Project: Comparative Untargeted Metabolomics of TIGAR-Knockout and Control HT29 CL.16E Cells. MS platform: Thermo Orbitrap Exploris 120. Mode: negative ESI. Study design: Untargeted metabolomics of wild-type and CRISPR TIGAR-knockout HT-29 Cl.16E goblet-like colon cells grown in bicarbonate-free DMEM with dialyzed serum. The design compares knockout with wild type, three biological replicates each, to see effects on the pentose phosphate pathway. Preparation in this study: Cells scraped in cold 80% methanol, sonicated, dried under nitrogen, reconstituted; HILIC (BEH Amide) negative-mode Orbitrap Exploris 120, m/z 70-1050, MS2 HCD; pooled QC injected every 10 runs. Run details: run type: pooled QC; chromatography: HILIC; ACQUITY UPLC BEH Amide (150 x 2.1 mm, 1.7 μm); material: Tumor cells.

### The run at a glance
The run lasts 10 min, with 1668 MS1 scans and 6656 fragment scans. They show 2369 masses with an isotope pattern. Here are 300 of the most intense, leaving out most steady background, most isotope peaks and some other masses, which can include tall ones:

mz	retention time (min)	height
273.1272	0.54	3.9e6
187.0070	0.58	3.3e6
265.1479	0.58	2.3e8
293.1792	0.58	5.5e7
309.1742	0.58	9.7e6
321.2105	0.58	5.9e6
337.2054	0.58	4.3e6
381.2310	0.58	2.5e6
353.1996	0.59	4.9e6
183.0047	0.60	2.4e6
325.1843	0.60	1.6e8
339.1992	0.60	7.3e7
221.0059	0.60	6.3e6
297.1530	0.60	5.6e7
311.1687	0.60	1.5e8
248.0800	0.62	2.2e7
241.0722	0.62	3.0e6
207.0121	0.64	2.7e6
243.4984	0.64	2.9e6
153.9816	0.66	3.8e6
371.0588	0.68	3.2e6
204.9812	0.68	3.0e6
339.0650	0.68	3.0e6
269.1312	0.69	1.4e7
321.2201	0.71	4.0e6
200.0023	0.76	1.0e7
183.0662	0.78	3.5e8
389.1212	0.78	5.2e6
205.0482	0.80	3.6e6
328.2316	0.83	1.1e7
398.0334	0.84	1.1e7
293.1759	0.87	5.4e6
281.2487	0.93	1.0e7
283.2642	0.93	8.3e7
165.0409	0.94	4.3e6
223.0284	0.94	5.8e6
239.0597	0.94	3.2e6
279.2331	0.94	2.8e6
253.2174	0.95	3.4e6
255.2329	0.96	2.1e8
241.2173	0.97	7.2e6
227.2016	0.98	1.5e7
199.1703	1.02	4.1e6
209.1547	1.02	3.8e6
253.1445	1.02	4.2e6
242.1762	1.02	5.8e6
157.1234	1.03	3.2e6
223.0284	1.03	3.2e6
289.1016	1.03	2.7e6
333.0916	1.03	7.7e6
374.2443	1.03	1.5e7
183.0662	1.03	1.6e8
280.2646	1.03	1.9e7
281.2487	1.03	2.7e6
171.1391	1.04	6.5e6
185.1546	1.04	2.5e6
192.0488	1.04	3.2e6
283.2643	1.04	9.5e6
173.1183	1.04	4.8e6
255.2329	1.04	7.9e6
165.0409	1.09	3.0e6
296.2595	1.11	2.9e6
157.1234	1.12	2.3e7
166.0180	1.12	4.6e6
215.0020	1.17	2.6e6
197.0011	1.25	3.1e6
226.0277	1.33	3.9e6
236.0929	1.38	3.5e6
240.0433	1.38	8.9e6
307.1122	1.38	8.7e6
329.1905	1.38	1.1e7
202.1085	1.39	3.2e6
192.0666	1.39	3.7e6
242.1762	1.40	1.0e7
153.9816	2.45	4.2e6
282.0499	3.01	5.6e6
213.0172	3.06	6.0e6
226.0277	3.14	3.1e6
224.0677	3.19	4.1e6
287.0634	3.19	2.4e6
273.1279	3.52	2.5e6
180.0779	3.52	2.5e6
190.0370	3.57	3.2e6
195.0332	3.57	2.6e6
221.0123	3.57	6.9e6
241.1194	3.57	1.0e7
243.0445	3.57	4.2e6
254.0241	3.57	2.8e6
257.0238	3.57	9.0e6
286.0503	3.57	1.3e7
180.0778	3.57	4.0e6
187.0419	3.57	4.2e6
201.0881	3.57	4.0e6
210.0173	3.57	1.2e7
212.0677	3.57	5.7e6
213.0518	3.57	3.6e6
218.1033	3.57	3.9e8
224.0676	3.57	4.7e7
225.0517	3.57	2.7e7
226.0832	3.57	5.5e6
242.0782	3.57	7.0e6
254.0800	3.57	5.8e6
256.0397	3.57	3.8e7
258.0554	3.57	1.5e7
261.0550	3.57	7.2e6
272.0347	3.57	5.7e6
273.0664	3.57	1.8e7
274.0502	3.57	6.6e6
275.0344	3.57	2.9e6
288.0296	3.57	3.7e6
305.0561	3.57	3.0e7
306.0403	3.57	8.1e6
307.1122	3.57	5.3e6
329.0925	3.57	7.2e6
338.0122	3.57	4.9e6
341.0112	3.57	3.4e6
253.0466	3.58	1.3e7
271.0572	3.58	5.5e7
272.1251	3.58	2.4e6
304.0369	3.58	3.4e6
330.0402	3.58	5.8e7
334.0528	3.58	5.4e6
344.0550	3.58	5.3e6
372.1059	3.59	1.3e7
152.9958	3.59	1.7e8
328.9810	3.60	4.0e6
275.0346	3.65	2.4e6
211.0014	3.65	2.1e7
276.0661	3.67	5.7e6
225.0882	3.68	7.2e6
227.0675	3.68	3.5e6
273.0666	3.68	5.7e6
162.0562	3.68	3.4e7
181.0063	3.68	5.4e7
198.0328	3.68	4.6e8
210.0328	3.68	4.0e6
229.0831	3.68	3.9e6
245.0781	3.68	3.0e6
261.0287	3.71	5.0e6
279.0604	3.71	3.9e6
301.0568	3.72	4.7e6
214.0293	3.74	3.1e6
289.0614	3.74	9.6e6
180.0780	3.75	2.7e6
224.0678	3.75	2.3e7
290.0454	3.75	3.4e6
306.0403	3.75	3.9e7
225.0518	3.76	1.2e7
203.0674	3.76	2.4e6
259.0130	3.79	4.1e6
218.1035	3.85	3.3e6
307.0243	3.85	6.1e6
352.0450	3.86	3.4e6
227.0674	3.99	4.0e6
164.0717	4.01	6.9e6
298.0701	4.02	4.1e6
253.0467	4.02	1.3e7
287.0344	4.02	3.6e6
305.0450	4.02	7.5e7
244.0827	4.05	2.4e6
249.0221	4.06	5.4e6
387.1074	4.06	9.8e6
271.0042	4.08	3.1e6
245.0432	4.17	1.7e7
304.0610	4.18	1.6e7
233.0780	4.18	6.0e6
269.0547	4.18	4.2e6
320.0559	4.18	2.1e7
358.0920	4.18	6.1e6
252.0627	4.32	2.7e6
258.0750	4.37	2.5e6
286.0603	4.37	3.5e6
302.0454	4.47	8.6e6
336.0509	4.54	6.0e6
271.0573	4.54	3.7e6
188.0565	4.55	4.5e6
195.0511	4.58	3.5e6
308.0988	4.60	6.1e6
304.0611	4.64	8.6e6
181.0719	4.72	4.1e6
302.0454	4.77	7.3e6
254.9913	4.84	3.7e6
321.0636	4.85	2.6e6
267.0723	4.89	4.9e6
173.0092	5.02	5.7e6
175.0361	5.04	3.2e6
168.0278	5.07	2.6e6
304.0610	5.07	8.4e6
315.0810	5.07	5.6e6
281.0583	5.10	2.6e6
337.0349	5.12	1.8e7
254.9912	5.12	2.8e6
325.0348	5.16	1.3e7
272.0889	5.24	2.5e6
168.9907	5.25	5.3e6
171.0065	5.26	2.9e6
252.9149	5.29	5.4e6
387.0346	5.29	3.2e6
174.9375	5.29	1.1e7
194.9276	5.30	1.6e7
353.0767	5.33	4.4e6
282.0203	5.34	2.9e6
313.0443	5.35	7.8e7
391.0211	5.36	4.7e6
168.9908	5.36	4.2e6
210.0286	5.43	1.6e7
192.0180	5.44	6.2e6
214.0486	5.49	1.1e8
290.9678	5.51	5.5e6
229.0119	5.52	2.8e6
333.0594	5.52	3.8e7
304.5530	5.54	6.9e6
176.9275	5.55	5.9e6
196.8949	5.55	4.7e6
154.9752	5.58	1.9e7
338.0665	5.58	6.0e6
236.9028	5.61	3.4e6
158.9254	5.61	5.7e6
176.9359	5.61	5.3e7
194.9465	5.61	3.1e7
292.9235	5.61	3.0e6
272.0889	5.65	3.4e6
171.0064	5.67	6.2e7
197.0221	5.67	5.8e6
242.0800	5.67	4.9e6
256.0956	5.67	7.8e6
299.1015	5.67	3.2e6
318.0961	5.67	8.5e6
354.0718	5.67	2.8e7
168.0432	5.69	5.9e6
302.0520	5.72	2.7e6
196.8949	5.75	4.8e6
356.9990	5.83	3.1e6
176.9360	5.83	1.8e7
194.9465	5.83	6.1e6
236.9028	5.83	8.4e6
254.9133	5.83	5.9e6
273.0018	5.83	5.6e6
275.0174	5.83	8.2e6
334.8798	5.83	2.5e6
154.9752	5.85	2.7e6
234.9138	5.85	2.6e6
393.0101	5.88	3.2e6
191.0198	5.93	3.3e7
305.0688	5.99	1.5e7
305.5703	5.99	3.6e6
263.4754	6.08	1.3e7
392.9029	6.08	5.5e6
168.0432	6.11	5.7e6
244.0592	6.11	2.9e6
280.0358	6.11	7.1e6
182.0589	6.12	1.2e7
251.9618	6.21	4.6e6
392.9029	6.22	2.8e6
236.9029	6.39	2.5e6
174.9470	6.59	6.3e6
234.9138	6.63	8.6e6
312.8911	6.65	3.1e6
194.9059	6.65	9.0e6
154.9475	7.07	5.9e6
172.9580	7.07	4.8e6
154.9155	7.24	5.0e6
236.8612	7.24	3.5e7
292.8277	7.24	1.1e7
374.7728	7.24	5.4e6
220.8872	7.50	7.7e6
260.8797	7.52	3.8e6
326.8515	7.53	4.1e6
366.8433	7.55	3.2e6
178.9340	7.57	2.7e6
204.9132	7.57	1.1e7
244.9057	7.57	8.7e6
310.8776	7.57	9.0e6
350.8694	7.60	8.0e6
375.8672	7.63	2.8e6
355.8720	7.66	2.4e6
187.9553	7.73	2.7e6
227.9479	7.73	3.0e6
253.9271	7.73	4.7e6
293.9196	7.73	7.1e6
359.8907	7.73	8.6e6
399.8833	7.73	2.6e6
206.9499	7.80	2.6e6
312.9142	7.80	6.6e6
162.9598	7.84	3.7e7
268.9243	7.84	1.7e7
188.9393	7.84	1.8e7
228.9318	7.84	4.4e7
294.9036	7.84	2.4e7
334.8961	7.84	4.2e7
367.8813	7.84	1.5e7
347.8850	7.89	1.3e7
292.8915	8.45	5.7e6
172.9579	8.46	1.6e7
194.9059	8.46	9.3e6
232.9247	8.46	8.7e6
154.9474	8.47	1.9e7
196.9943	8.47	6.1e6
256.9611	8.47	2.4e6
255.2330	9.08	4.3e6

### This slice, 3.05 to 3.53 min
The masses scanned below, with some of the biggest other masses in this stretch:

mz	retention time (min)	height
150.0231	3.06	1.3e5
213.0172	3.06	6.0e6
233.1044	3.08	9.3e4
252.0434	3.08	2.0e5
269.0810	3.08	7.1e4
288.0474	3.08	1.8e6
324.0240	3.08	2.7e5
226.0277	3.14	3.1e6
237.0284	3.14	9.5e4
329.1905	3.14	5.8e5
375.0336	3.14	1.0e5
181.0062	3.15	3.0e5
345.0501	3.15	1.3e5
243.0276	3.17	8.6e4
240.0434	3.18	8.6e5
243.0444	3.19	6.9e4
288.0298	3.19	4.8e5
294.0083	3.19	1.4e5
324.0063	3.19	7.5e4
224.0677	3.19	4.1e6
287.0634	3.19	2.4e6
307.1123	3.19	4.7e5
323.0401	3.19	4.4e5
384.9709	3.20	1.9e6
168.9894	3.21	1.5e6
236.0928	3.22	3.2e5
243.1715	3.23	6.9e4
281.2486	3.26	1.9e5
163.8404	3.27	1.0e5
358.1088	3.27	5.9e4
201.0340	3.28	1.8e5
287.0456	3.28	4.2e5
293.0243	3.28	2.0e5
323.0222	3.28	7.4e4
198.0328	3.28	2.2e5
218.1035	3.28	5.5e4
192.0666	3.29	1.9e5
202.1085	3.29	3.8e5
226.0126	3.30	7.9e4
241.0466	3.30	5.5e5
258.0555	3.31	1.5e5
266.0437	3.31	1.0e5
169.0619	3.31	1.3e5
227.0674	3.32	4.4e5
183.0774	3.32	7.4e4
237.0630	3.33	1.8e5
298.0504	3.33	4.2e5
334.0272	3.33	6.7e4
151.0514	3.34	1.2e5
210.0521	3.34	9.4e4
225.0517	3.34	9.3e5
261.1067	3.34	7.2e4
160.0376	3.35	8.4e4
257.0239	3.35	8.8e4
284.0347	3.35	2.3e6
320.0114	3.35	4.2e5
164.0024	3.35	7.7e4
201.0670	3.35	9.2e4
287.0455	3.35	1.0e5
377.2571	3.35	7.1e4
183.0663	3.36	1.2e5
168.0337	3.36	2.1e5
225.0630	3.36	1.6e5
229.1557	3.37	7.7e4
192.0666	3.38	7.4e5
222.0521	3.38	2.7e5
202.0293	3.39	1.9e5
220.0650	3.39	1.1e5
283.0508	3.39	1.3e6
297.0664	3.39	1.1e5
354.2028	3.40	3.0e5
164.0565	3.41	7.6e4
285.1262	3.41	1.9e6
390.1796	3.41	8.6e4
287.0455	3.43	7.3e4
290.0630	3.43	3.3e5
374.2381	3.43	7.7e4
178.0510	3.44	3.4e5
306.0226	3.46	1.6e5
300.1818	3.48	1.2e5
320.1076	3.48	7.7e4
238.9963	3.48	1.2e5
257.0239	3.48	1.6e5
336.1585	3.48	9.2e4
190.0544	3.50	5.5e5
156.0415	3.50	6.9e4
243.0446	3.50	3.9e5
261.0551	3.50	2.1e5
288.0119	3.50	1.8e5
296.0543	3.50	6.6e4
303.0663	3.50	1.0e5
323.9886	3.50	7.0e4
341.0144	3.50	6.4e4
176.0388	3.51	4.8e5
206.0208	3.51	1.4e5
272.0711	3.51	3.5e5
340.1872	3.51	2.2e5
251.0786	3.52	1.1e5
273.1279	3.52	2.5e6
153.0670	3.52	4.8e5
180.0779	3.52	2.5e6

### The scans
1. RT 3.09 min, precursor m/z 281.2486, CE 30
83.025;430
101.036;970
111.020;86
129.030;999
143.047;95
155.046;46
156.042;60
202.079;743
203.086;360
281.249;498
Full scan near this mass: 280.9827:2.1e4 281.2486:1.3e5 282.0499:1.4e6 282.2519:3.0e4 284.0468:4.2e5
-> Ion formula probably C18H33O2-. A better scan would help confirm this. Some main peaks are unassigned, so the spectrum may be mixed.

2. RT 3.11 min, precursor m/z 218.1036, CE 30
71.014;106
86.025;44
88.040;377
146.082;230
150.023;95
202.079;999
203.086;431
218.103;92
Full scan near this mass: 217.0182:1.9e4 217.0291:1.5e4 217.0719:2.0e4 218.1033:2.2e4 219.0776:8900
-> The ion is C9H16NO5-. Some main peaks are unassigned, so the spectrum may be mixed.

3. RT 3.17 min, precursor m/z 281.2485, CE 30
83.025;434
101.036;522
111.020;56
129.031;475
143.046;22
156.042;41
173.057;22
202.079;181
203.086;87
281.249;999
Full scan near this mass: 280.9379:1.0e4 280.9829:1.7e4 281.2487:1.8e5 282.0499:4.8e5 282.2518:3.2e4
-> Ion formula probably C18H33O2-. A better scan would help confirm this. Some main peaks are unassigned, so the spectrum may be mixed.

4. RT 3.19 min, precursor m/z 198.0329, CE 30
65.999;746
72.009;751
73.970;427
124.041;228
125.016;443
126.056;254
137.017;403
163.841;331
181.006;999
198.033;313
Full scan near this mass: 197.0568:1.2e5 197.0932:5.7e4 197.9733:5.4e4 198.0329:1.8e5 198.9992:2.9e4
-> Likely Fenclonine, NC(Cc1ccc(Cl)cc1)C(=O)O (C9H10ClNO2, [M-H]-). Estimated probability 0.78. Likely class: Carboxylic acids and derivatives.
Peak formulas, by exact mass:
65.999: C3NO-
72.009: C2H2NO2-
124.041: C6H6NO2- (loss of C3H3Cl)
125.016: C7H6Cl- (loss of C2H3NO2)
126.056: C6H8NO2- (loss of C3HCl)
137.017: C8H6Cl- (loss of CH3NO2)
181.006: C9H6ClO2- (loss of NH3)
198.033: C9H9ClNO2- precursor
Ranked candidates for C9H10ClNO2 [M-H]-:
Fenclonine, NC(Cc1ccc(Cl)cc1)C(=O)O 0.78
3-chloro-phenylalanine, NC(Cc1cccc(Cl)c1)C(=O)O 0.10
2-Chloro-phenylalanine, NC(Cc1ccccc1Cl)C(=O)O 0.10
other 0.02

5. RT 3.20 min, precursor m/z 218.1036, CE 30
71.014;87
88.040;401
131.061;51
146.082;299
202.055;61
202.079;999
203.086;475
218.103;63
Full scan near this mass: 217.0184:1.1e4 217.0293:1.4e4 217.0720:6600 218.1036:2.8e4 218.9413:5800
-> The ion is C9H16NO5-. Some main peaks are unassigned, so the spectrum may be mixed.

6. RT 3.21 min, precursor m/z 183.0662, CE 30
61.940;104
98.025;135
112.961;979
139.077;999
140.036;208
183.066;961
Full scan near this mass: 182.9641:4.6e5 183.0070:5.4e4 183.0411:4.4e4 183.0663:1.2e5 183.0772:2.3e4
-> Likely formula C9H12O4 ([M-H]-, ion C9H11O4-). The spectrum may be mixed.

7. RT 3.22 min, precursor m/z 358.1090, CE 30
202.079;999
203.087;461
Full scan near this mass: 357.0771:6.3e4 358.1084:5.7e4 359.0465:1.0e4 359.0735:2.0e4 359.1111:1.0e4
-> Candidate ion formulas, none certain: C22H16NO4- 0.48; C19H17FNO5- 0.27.

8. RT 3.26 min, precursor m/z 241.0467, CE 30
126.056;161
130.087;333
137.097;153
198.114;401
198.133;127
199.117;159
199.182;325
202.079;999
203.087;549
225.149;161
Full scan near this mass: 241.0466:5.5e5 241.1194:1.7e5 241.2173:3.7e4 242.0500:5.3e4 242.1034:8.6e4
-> Ion formula probably C9H9N2O6-. Another ion of the same compound would help confirm this. Some main peaks are unassigned, so the spectrum may be mixed.

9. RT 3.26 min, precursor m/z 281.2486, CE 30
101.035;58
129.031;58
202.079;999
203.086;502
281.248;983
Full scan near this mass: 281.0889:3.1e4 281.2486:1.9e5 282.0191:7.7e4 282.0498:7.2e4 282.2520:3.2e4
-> Likely formula C18H34O2 ([M-H]-, ion C18H33O2-). Some main peaks are unassigned, so the spectrum may be mixed.

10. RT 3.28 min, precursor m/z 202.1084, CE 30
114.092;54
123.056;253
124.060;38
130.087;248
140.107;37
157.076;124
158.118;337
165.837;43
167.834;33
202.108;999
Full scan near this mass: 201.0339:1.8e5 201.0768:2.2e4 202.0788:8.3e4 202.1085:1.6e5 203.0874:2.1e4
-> The ion is C9H16NO4-. Estimated probability 0.99. Likely class: Carboxylic acids and derivatives.
Peak formulas, by exact mass:
114.092: C6H12NO- (loss of C3H4O3)
130.087: C6H12NO2- (loss of C3H4O2)
158.118: C8H16NO2- (loss of CO2)
202.108: C9H16NO4- precursor

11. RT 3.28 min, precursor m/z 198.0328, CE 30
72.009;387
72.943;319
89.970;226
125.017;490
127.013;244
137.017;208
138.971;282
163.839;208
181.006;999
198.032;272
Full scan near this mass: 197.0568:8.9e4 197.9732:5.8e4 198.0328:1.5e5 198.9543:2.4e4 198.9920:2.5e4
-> Likely Fenclonine, NC(Cc1ccc(Cl)cc1)C(=O)O (C9H10ClNO2, [M-H]-). Estimated probability 0.73. Likely class: Carboxylic acids and derivatives. A better scan would help confirm this.
Peak formulas, by exact mass:
72.009: C2H2NO2-
125.017: C7H6Cl- (loss of C2H3NO2)
137.017: C8H6Cl- (loss of CH3NO2)
181.006: C9H6ClO2- (loss of NH3)
198.032: C9H9ClNO2- precursor
Ranked candidates for C9H10ClNO2 [M-H]-:
Fenclonine, NC(Cc1ccc(Cl)cc1)C(=O)O 0.73
3-chloro-phenylalanine, NC(Cc1cccc(Cl)c1)C(=O)O 0.10
2-Chloro-phenylalanine, NC(Cc1ccccc1Cl)C(=O)O 0.09
other 0.08

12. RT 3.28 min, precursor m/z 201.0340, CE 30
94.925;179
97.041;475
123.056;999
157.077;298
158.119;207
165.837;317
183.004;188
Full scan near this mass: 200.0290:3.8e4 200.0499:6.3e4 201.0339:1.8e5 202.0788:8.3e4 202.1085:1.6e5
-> The ion is C7H9N2O3S-. Estimated probability 0.94.
Peak formulas, by exact mass:
97.041: C4H5N2O-
123.056: C6H7N2O- (loss of CH2O2S)

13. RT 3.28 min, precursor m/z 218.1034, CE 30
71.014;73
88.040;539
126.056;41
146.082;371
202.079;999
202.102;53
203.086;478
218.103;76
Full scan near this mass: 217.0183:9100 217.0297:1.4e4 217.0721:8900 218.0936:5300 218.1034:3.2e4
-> The ion is C9H16NO5-. Some main peaks are unassigned, so the spectrum may be mixed.

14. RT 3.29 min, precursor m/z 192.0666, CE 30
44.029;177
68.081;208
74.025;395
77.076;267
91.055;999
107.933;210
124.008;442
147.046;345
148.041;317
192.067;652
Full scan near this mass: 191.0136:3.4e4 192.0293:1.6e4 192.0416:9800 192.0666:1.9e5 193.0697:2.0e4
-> Likely formula C10H11NO3 ([M-H]-, ion C10H10NO3-). Estimated probability 0.95.
Peak formulas, by exact mass:
74.025: C2H4NO2-
91.055: C7H7-
147.046: C9H7O2- (loss of CH3NO)
148.041: C8H6NO2- (loss of C2H4O)
192.067: C10H10NO3- precursor
Ranked candidates for C10H11NO3 [M-H]-:
N-Formyl-phenylalanine, O=CNC(Cc1ccccc1)C(=O)O 0.44
3-Methylhippuric acid, Cc1cccc(C(=O)NCC(=O)O)c1 0.07
4-Methylhippuric acid, Cc1ccc(C(=O)NCC(=O)O)cc1 0.06
other 0.43

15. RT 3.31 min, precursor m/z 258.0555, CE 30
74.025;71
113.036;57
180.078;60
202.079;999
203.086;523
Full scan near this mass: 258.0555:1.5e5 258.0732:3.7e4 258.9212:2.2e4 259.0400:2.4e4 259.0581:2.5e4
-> Small ions: 113.036 C4H5N2O2-, 74.025 C2H4NO2-.

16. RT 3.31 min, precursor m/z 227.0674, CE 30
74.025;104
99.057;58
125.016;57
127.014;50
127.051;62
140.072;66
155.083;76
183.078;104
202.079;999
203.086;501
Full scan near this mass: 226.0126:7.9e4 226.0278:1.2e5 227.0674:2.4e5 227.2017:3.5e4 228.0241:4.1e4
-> Ion formula probably C9H11N2O5-. This spectrum alone may not be enough to confirm it. Some main peaks are unassigned, so the spectrum may be mixed.

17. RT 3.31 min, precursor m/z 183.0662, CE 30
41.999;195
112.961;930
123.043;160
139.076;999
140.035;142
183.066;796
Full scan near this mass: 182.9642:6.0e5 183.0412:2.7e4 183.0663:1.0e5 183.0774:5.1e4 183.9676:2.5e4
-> The ion is C9H11O4-. The spectrum may be mixed.

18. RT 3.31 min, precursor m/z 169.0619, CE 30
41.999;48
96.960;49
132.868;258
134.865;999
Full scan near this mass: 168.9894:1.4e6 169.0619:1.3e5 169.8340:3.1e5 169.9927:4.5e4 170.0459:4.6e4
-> Ion formula probably C7H9N2O3-. Another ion of the same compound would help confirm this. Some main peaks are unassigned, so the spectrum may be mixed. The spectrum may be mixed.

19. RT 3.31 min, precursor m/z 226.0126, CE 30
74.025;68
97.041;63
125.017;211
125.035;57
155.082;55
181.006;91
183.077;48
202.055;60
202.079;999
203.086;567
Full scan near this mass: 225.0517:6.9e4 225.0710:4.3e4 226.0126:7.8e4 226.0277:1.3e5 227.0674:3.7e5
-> Small ions: 74.025 C2H4NO2-. The spectrum may be mixed.

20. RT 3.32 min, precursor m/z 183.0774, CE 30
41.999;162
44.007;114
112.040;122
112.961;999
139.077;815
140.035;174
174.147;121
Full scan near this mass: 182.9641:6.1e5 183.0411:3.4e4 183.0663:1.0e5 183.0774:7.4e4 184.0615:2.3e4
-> Small ions: 140.035 C6H6NO3-, 139.077 C8H11O2-, 112.040 C5H6NO2-. The spectrum may be mixed.

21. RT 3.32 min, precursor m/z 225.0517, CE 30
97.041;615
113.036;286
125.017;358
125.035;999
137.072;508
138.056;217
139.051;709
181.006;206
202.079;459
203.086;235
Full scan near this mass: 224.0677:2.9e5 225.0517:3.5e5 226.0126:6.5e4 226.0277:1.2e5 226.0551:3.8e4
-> Ion formula probably C9H9N2O5-. Estimated probability 0.84.
Peak formulas, by exact mass:
97.041: C4H5N2O-
113.036: C4H5N2O2-
125.035: C5H5N2O2-
137.072: C7H9N2O- (loss of C2O4)
138.056: C7H8NO2- (loss of C2HNO3)
139.051: C6H7N2O2- (loss of C3H2O3)

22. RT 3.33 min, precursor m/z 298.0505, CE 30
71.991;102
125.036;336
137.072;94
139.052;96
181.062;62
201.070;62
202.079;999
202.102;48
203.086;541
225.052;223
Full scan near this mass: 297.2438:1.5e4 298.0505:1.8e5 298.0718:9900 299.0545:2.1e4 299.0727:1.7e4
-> Small ions: 139.052 C6H7N2O2-, 137.072 C7H9N2O-, 125.036 C5H5N2O2-.

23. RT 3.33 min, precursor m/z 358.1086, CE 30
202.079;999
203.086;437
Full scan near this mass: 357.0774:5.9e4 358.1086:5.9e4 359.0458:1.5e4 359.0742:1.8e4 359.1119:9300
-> Candidate ion formulas, none certain: C22H16NO4- 0.83. Top candidate: [M-H]- of C22H17NO4.

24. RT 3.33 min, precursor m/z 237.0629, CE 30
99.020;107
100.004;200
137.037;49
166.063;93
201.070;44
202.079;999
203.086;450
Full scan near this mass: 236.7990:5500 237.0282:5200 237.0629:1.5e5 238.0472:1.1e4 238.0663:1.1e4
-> Small ions: 100.004 C3H2NO3-, 99.020 C3H3N2O2-.

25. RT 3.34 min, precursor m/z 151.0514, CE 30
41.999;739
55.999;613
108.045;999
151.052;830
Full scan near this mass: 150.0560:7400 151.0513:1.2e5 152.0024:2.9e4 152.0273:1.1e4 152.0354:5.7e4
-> The ion is C7H7N2O2-. Estimated probability 0.92.
Peak formulas, by exact mass:
41.999: CNO-
108.045: C6H6NO- (loss of HNCO)
151.052: C7H7N2O2- precursor

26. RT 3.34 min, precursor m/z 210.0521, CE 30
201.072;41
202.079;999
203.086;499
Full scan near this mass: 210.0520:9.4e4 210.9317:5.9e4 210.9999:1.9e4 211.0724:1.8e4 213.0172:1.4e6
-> Ion formula probably C8H8N3O4-. Some main peaks are unassigned, so the spectrum may be mixed.

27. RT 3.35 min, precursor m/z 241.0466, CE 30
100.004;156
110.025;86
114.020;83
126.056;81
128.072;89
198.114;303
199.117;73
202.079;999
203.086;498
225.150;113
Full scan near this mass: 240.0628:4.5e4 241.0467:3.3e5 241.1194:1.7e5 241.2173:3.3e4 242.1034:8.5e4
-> The ion is C9H9N2O6-. A better scan would help confirm this. Some main peaks are unassigned, so the spectrum may be mixed.

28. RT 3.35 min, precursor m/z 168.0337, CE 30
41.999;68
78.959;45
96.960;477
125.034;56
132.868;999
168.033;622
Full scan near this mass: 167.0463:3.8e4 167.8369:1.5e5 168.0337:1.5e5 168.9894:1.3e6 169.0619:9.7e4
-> Ion formula probably C4H10NO4S-. The spectrum may be mixed.

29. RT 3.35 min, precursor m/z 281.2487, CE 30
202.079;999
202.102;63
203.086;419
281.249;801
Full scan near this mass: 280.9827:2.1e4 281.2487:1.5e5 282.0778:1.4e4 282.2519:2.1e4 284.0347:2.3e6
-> The ion is C18H33O2-. Some main peaks are unassigned, so the spectrum may be mixed.

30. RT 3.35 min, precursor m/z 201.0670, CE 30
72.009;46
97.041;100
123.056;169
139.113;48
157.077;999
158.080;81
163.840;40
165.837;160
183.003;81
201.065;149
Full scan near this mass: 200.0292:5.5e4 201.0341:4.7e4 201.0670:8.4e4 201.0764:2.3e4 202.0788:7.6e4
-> Ion formula probably C11H9N2O2-. Estimated probability 0.83. The spectrum may be mixed.
Peak formulas, by exact mass:
72.009: C2H2NO2-
97.041: C4H5N2O-
157.077: C10H9N2- (loss of CO2)
201.065: C11H9N2O2- precursor

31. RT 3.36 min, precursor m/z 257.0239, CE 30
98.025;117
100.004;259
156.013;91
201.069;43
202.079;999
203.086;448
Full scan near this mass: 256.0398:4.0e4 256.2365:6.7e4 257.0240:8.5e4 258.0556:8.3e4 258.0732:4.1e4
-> Small ions: 100.004 C3H2NO3-, 98.025 C4H4NO2-. The spectrum may be mixed.

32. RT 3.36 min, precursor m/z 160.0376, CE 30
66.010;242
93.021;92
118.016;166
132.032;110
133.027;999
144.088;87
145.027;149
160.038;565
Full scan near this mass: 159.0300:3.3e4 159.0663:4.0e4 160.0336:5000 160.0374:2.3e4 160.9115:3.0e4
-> Likely formula C5H3N7 ([M-H]-, ion C5H2N7-). Estimated probability 0.97.
Ranked candidates for C5H3N7 [M-H]-:
N#CNc1nc(N)nc(C#N)n1 (in silico) 0.13
[4-(cyanoamino)-1,3,5-triazin-2-yl]cyanamide, N#CNc1ncnc(NC#N)n1 0.06
N#Cc1nnc2ncnn2c1N 0.04
N#Cc1nc(-n2cnnc2)n[nH]1 (in silico) 0.03
other 0.74

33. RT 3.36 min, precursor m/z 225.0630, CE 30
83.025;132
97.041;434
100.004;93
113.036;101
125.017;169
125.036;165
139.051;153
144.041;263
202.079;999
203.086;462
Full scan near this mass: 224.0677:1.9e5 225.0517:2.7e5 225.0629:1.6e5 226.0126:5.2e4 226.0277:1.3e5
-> Small ions: 139.051 C6H7N2O2-, 125.036 C5H5N2O2-, 113.036 C4H5N2O2-, 100.004 C3H2NO3-, 97.041 C4H5N2O-, 83.025 C3H3N2O-. The spectrum may be mixed.

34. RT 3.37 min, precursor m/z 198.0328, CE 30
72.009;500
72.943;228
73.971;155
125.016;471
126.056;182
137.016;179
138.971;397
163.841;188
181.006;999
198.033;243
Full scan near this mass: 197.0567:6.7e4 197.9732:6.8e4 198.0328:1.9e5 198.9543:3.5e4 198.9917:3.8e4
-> Likely Fenclonine, NC(Cc1ccc(Cl)cc1)C(=O)O (C9H10ClNO2, [M-H]-). Estimated probability 0.73. Likely class: Carboxylic acids and derivatives. A better scan would help confirm this.
Peak formulas, by exact mass:
72.009: C2H2NO2-
125.016: C7H6Cl- (loss of C2H3NO2)
126.056: C6H8NO2- (loss of C3HCl)
137.016: C8H6Cl- (loss of CH3NO2)
181.006: C9H6ClO2- (loss of NH3)
198.033: C9H9ClNO2- precursor
Ranked candidates for C9H10ClNO2 [M-H]-:
Fenclonine, NC(Cc1ccc(Cl)cc1)C(=O)O 0.73
3-chloro-phenylalanine, NC(Cc1cccc(Cl)c1)C(=O)O 0.10
2-Chloro-phenylalanine, NC(Cc1ccccc1Cl)C(=O)O 0.09
other 0.08

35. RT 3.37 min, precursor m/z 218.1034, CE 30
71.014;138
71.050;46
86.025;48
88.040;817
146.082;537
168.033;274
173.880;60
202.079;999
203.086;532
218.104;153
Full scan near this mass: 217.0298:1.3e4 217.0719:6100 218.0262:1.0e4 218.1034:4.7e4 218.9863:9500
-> The ion is C9H16NO5-. Some main peaks are unassigned, so the spectrum may be mixed.

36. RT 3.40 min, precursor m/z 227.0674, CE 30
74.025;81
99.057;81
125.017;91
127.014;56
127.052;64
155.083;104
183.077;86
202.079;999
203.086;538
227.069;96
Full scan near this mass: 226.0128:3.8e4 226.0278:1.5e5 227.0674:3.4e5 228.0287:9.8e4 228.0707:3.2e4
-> The ion is C9H11N2O5-. A better scan would help confirm this. Some main peaks are unassigned, so the spectrum may be mixed.

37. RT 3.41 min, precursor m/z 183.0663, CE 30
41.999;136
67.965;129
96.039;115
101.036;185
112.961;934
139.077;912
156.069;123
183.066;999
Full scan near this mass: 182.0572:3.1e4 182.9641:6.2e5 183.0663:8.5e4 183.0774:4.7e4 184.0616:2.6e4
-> Ion formula probably C9H11O4-. The spectrum may be mixed.

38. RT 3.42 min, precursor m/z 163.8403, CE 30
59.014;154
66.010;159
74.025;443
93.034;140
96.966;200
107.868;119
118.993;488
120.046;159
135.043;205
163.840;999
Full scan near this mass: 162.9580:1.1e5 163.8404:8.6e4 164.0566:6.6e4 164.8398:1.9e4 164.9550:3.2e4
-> Unknown. The spectrum may be mixed.

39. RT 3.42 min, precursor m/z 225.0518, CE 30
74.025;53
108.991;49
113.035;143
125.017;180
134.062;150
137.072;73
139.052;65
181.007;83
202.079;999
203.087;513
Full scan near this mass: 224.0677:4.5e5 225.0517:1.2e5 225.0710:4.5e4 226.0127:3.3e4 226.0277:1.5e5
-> Ion formula probably C9H9N2O5-. A better scan would help confirm this. Some main peaks are unassigned, so the spectrum may be mixed.

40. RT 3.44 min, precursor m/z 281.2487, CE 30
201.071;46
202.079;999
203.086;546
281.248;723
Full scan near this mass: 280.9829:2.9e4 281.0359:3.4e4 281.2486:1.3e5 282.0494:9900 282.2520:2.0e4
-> The ion is C18H33O2-. Some main peaks are unassigned, so the spectrum may be mixed.

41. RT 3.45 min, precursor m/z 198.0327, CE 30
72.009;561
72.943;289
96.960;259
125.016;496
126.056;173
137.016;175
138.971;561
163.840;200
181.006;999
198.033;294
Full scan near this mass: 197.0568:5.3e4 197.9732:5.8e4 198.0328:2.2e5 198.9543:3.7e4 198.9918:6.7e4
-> Ion formula probably C9H9ClNO2-. This spectrum alone may not be enough to confirm it. Estimated probability 0.84.
Peak formulas, by exact mass:
72.009: C2H2NO2-
125.016: C7H6Cl- (loss of C2H3NO2)
126.056: C6H8NO2- (loss of C3HCl)
137.016: C8H6Cl- (loss of CH3NO2)
181.006: C9H6ClO2- (loss of NH3)
198.033: C9H9ClNO2- precursor
Ranked candidates for C9H10ClNO2 [M-H]-:
2-Chloro-phenylalanine, NC(Cc1ccccc1Cl)C(=O)O 0.46
3-chloro-phenylalanine, NC(Cc1cccc(Cl)c1)C(=O)O 0.03
Fenclonine, NC(Cc1ccc(Cl)cc1)C(=O)O 0.03
other 0.48

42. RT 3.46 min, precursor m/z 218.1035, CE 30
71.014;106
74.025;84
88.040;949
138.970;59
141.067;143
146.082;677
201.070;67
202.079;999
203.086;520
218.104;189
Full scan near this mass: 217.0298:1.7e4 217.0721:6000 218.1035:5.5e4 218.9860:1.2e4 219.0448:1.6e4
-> The ion is C9H16NO5-. Estimated probability 1.00. Likely class: Organooxygen compounds.
Peak formulas, by exact mass:
71.014: C3H3O2-
74.025: C2H4NO2-
88.040: C3H6NO2-
146.082: C6H12NO3- (loss of C3H4O2)
218.104: C9H16NO5- precursor

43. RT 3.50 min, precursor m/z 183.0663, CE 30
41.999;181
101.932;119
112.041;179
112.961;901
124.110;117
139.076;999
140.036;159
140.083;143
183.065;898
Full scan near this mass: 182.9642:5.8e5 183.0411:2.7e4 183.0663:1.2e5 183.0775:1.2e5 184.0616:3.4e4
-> The ion is C9H11O4-. A better scan would help confirm this. The spectrum may be mixed.

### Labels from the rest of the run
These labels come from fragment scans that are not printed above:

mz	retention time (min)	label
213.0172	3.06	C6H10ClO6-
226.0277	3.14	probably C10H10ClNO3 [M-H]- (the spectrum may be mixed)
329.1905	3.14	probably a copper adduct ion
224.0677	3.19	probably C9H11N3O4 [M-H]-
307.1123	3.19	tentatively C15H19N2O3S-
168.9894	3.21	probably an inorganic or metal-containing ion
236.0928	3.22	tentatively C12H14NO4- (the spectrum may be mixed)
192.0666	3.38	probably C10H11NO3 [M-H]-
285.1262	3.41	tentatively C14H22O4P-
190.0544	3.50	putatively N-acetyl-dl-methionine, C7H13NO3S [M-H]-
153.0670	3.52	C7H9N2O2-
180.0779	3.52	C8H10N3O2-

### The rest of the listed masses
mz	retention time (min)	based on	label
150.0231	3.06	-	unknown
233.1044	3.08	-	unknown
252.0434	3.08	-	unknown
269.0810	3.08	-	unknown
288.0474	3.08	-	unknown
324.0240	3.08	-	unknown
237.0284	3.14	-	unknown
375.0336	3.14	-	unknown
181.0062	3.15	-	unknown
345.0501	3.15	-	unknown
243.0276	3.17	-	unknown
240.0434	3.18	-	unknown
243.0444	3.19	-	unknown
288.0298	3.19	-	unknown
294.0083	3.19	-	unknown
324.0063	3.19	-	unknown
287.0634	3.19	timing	probably [M+NO3]- of the molecule that gives 224.0677 (C9H11N3O4)
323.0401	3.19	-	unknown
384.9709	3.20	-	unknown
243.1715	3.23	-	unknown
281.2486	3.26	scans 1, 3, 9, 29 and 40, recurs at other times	probably C18H34O2 [M-H]- (the spectrum may be mixed) (perhaps background, or a peak's tail)
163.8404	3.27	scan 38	unknown
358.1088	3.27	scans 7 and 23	unknown
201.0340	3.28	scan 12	C7H9N2O3S-
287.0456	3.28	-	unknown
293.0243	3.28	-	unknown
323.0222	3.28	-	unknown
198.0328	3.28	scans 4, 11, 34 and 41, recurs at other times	likely Fenclonine, C9H10ClNO2 [M-H]-, often an added standard (perhaps background, or a peak's tail)
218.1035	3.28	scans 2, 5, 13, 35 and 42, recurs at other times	probably C9H16NO5- (the spectrum may be mixed) (perhaps background, or a peak's tail)
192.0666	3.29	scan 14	probably C10H11NO3 [M-H]-
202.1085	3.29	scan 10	C9H16NO4-
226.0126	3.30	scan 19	unknown
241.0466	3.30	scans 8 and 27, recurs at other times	tentatively C9H9N2O6- (the spectrum may be mixed) (perhaps background, or a peak's tail)
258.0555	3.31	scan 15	unknown
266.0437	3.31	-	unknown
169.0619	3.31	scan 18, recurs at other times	tentatively C7H9N2O3- (the spectrum may be mixed) (perhaps background, or a peak's tail)
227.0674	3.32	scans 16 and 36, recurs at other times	tentatively C9H11N2O5- (the spectrum may be mixed) (perhaps background, or a peak's tail)
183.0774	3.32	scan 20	unknown
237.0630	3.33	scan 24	unknown
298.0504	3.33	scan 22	unknown
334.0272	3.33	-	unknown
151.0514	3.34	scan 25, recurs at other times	C7H7N2O2- (perhaps background, or a peak's tail)
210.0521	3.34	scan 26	tentatively C8H8N3O4- (the spectrum may be mixed)
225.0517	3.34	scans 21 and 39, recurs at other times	tentatively C9H9N2O5- (perhaps background, or a peak's tail)
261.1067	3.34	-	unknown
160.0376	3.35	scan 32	probably C5H3N7 [M-H]-
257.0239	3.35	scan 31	unknown
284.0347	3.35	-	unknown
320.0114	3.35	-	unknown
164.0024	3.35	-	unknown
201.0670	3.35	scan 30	tentatively C11H9N2O2- (the spectrum may be mixed)
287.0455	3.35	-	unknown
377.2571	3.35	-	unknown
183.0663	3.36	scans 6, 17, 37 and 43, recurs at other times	probably C9H12O4 [M-H]- (the spectrum may be mixed) (perhaps background, or a peak's tail)
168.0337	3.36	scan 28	tentatively C4H10NO4S- (the spectrum may be mixed)
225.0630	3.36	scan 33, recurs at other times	unknown (perhaps background, or a peak's tail)
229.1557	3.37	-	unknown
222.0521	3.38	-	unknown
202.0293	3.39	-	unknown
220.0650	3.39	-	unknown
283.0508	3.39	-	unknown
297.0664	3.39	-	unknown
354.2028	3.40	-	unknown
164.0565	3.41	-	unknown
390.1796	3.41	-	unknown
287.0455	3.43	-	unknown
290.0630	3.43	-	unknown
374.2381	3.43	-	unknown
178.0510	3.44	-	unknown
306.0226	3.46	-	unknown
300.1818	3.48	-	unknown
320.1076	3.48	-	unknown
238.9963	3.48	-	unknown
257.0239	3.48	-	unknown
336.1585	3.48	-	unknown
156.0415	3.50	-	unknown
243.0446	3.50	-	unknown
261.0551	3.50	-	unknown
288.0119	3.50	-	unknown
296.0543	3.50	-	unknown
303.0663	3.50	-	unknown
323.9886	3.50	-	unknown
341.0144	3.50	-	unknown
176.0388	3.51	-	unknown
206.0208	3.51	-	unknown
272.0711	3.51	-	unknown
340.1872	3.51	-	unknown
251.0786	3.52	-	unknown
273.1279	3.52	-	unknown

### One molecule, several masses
- At 3.19 min, 2 masses probably come from one molecule, C9H11N3O4: 224.0677 [M-H]- and 287.0634 [M+NO3]-.